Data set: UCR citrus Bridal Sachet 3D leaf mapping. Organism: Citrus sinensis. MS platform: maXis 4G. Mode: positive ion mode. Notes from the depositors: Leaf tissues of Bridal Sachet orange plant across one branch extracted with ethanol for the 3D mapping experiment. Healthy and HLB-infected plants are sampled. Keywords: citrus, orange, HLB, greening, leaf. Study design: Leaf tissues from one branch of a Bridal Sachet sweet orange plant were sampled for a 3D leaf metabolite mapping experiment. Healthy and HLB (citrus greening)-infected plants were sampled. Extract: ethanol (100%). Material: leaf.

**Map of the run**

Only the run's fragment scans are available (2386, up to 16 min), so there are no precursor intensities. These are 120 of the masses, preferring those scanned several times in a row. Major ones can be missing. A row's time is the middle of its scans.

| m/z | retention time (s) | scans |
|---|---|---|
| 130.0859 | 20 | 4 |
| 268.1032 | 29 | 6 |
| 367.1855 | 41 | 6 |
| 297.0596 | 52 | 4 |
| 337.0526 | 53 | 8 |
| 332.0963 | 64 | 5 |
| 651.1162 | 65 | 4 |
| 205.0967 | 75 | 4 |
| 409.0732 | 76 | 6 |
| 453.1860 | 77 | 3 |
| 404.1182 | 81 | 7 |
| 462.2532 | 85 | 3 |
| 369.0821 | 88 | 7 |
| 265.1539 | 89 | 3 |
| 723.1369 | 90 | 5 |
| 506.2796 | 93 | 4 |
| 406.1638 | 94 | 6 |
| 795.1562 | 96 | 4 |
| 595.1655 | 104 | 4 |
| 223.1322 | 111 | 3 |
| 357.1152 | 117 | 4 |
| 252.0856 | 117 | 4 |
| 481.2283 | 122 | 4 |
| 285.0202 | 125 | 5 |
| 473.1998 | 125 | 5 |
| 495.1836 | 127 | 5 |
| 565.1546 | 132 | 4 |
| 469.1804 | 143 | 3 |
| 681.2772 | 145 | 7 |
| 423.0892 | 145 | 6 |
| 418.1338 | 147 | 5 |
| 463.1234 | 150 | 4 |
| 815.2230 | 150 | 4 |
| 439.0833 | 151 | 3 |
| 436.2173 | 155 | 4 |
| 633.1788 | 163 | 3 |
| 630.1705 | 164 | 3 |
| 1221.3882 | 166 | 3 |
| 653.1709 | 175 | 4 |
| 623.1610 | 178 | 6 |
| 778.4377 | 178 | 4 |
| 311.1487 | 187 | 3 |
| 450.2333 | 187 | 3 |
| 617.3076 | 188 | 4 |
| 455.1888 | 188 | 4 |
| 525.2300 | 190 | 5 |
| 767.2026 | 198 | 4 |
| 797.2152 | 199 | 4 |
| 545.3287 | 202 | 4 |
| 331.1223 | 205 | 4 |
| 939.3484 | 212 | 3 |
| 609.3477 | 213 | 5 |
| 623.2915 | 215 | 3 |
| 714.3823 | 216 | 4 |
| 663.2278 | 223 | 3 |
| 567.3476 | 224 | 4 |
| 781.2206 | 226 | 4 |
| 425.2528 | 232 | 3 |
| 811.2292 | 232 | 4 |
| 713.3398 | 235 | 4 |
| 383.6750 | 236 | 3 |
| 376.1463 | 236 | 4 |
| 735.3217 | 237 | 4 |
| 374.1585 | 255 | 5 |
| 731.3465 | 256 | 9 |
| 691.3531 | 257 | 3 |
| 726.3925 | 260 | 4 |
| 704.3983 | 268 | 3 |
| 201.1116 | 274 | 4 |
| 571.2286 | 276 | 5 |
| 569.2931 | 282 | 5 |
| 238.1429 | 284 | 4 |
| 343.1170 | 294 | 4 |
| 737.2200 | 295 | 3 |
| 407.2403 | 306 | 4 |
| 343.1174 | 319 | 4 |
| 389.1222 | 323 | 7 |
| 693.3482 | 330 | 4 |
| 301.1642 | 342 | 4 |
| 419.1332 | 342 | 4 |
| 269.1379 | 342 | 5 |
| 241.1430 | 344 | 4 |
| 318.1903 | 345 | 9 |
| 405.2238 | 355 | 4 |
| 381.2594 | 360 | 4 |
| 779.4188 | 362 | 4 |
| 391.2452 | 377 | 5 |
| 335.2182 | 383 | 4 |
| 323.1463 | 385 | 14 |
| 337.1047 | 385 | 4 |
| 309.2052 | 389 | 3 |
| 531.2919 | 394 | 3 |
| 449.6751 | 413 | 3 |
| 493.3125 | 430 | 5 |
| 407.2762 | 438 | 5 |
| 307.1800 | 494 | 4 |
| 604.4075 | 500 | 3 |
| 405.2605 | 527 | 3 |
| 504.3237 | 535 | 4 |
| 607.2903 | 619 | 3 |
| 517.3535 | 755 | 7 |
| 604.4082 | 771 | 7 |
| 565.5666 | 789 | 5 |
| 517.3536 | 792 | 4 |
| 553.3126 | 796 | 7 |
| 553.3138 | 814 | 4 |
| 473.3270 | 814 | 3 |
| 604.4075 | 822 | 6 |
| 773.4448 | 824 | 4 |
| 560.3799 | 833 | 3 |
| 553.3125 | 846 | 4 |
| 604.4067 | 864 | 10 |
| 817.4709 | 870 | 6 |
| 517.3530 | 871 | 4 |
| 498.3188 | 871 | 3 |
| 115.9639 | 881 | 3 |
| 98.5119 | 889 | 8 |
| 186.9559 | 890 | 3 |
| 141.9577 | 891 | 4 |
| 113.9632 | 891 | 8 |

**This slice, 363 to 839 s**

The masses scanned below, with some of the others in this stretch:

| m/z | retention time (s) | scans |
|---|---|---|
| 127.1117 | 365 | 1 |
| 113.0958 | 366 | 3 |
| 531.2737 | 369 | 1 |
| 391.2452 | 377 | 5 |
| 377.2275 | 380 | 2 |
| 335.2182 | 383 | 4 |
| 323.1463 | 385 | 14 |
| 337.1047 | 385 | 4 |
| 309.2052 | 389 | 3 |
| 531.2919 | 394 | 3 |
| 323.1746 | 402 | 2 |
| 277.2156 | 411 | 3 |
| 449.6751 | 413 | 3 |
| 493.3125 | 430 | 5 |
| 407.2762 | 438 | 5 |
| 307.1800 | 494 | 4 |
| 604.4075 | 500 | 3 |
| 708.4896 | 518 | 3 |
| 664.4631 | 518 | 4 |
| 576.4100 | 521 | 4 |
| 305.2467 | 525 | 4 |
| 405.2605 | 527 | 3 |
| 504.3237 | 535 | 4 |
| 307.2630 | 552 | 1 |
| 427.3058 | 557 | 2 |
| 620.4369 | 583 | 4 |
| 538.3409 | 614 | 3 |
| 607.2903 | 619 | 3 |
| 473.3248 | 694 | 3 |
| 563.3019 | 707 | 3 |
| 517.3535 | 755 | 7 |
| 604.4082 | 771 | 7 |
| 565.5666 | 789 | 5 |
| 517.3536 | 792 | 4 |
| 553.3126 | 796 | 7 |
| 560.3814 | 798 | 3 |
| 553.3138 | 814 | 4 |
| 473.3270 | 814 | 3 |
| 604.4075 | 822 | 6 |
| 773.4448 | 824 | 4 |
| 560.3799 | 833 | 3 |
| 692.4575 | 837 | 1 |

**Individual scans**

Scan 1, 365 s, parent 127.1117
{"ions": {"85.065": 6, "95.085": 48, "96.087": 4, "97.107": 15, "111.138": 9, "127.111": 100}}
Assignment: Ion formula C8H15O+; adduct and structure open. Class: Organooxygen compounds.
Peak assignments: m/z 85.065 C5H9O+; m/z 95.085 C7H11+; m/z 127.111 C8H15O+ (precursor)

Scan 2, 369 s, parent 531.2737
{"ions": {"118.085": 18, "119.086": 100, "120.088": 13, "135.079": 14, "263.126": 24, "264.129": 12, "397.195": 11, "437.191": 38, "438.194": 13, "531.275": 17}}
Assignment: Low-mass fragments fit 119.086 C9H11+, 118.085 C5H12NO2+. No confident formula. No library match.

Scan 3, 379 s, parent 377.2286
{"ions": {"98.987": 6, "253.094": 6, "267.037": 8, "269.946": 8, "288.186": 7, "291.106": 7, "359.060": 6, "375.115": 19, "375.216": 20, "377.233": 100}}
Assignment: No confident formula. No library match.

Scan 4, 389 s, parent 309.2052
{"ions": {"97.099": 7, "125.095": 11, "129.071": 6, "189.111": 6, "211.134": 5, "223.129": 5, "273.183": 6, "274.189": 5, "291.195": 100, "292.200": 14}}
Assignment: Likely formula C18H28O4 ([M+H]+, ion C18H29O4+).
Peak assignments: m/z 97.099 C7H13+; m/z 125.095 C8H13O+; m/z 189.111 C9H17O4+; m/z 211.134 C12H19O3+; m/z 273.183 C18H25O2+; m/z 291.195 C18H27O3+

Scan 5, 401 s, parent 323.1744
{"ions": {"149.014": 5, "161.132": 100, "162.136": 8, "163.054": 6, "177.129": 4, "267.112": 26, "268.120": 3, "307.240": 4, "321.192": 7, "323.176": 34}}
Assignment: Likely formula C20H22N2O2 ([M+H]+, ion C20H23N2O2+).
Ranked candidates for C20H22N2O2 [M+H]+: 4-[2-(4-tert-butylphenyl)ethoxy]-1H-quinazolin-2-one, CC(C)(C)c1ccc(CCOc2nc(=O)[nH]c3ccccc23)cc1: 0.10; CC(C)(C)c1ccc(CCOc2ncnc3cc(O)ccc23)cc1 (in silico): 0.05; CC(C)(C)c1ccc(CCn2c(=O)[nH]c3ccccc3c2=O)cc1 (in silico): 0.03; something else: 0.82
Peak assignments: m/z 161.132 C12H17+; m/z 163.054 C13H7+; m/z 267.112 C16H15N2O2+; m/z 323.176 C20H23N2O2+ (precursor)

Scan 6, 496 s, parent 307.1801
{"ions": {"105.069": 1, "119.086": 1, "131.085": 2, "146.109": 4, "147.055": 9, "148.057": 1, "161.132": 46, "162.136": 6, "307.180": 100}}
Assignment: [M+H]+ of Fenazaquin (C20H22N2O); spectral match. CC(C)(C)c1ccc(CCOc2ncnc3ccccc23)cc1. Belongs to Organoheterocyclic compounds / Diazanaphthalenes.
Peak assignments: m/z 105.069 C8H9+; m/z 119.086 C9H11+; m/z 131.085 C10H11+; m/z 147.055 C8H7N2O+ (piece *Oc1ncnc2ccccc12); m/z 161.132 C12H17+ (piece *CCc1ccc(C(C)(C)C)cc1); m/z 307.180 C20H23N2O+ (precursor)

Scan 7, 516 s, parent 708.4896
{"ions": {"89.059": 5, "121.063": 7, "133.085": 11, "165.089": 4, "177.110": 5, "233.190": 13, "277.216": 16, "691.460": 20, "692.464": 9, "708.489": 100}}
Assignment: Likely formula C36H66O12 ([M+NH4]+, ion C36H70NO12+).
Ranked candidates for C36H66O12 [M+NH4]+: Octoxynol-11, CC(C)(C)CC(C)(C)c1ccc(OCCOCCOCCOCCOCCOCCOCCOCCOCCOCCOCCO)cc1: 0.51; CCCCCCCCc1ccc(OCCOCCOCCOCCOCCOCCOCCOCCOCCOCCOCCO)cc1: 0.11; something else: 0.38
Peak assignments: m/z 89.059 C4H9O2+; m/z 121.063 C8H9O+; m/z 133.085 C6H13O3+; m/z 165.089 C10H13O2+; m/z 177.110 C8H17O4+; m/z 233.190 C16H25O+; m/z 277.216 C18H29O2+; m/z 691.460 C36H67O12+; m/z 708.489 C36H70NO12+ (precursor)

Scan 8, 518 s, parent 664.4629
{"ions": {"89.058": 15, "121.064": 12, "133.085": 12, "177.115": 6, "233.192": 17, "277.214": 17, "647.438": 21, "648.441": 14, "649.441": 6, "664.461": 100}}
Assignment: Ion formula C34H66NO11+; adduct and structure open.
Peak assignments: m/z 89.058 C4H9O2+; m/z 121.064 C8H9O+; m/z 133.085 C6H13O3+; m/z 277.214 C18H29O2+; m/z 647.438 C34H63O11+; m/z 664.461 C34H66NO11+ (precursor)

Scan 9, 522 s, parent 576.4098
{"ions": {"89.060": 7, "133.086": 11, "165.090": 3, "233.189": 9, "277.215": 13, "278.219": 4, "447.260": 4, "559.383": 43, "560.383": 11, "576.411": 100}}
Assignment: Ion formula C30H58NO9+; adduct and structure open. Class: Benzene and substituted derivatives.
Peak assignments: m/z 89.060 C4H9O2+; m/z 133.086 C6H13O3+; m/z 165.090 C10H13O2+; m/z 233.189 C16H25O+; m/z 277.215 C18H29O2+; m/z 447.260 C22H39O9+; m/z 559.383 C30H55O9+; m/z 560.383 C29H54NO9+; m/z 576.411 C30H58NO9+ (precursor)

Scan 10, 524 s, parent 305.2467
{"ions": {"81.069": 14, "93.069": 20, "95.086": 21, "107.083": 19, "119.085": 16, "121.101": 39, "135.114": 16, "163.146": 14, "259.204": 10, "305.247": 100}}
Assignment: Ion formula C20H33O2+; adduct and structure open.
Peak assignments: m/z 81.069 C6H9+; m/z 93.069 C7H9+; m/z 95.086 C7H11+; m/z 119.085 C9H11+; m/z 121.101 C9H13+; m/z 163.146 C12H19+; m/z 259.204 C18H27O+; m/z 305.247 C20H33O2+ (precursor)

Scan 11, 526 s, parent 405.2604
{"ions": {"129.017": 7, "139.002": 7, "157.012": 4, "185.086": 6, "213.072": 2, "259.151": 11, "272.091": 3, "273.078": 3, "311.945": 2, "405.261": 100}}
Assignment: Ion formula C22H38NaO5+; adduct and structure open. Another ion of the same compound would help confirm this.
Peak assignments: m/z 129.017 C5H5O4+; m/z 157.012 C6H5O5+; m/z 213.072 C8H14NaO5+; m/z 405.261 C22H38NaO5+ (precursor)

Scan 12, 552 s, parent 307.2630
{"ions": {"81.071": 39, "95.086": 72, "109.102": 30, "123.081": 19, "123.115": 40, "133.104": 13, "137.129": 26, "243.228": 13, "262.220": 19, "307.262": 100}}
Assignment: Ion formula C20H35O2+; adduct and structure open.
Peak assignments: m/z 81.071 C6H9+; m/z 95.086 C7H11+; m/z 123.081 C8H11O+; m/z 123.115 C9H15+; m/z 307.262 C20H35O2+ (precursor)

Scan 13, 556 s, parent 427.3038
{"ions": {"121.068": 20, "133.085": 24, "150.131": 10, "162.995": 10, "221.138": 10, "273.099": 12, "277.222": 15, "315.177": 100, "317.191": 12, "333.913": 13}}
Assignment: Ion formula C24H43O6+; adduct and structure open. Another ion of the same compound would help confirm this.
Peak assignments: m/z 315.177 C16H27O6+

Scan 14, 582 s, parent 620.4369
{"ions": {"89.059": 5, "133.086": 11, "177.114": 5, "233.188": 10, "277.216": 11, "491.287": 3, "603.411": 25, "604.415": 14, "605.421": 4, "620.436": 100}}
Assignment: Ion formula C32H62NO10+; adduct and structure open. Class: Benzene and substituted derivatives.
Peak assignments: m/z 89.059 C4H9O2+; m/z 133.086 C6H13O3+; m/z 233.188 C16H25O+; m/z 277.216 C18H29O2+; m/z 491.287 C24H43O10+; m/z 603.411 C32H59O10+; m/z 620.436 C32H62NO10+ (precursor)

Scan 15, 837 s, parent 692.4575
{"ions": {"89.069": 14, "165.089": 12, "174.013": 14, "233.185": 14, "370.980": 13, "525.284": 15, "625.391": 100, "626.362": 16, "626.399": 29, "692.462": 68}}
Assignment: Low-mass fragments fit 89.069 C3H9N2O+. No confident formula. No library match.

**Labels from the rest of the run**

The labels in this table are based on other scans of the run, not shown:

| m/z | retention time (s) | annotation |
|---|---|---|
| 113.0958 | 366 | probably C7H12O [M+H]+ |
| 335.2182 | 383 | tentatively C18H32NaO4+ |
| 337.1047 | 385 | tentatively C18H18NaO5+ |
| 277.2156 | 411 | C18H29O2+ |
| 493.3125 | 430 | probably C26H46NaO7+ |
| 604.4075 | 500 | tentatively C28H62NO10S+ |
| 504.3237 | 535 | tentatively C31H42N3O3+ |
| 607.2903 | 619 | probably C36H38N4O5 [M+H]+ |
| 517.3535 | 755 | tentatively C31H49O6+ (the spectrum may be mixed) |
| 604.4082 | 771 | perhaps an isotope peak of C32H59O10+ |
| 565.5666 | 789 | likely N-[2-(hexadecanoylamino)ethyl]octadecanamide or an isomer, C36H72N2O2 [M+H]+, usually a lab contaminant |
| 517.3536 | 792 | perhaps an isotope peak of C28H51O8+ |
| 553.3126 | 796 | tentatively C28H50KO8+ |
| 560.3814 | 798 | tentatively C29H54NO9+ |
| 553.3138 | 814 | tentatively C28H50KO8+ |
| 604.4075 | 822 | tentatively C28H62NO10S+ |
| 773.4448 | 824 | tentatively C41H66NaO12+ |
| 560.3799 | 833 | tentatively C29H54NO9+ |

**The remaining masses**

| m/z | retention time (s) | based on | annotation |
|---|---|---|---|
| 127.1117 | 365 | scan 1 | C8H15O+ |
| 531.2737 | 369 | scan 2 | unknown |
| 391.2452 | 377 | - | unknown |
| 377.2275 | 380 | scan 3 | unknown |
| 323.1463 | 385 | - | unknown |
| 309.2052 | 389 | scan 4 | probably C18H28O4 [M+H]+ |
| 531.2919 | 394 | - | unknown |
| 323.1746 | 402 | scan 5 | probably C20H22N2O2 [M+H]+ |
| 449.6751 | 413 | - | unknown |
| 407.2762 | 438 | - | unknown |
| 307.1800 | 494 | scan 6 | putatively Fenazaquin, C20H22N2O [M+H]+ |
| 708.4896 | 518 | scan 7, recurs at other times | probably C36H66O12 [M+NH4]+ (perhaps background, or a peak's tail) |
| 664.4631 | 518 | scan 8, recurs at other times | C34H66NO11+ (perhaps background, or a peak's tail) |
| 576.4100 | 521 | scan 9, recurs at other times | C30H58NO9+ (perhaps background, or a peak's tail) |
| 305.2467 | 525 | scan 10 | C20H33O2+ |
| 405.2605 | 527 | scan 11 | probably C22H38NaO5+ |
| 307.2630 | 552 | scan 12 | C20H35O2+ |
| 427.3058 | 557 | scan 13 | probably C24H43O6+ |
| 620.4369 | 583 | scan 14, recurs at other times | C32H62NO10+ (perhaps background, or a peak's tail) |
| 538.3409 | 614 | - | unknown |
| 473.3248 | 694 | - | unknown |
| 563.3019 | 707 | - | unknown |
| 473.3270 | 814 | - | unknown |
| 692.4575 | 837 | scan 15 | unknown |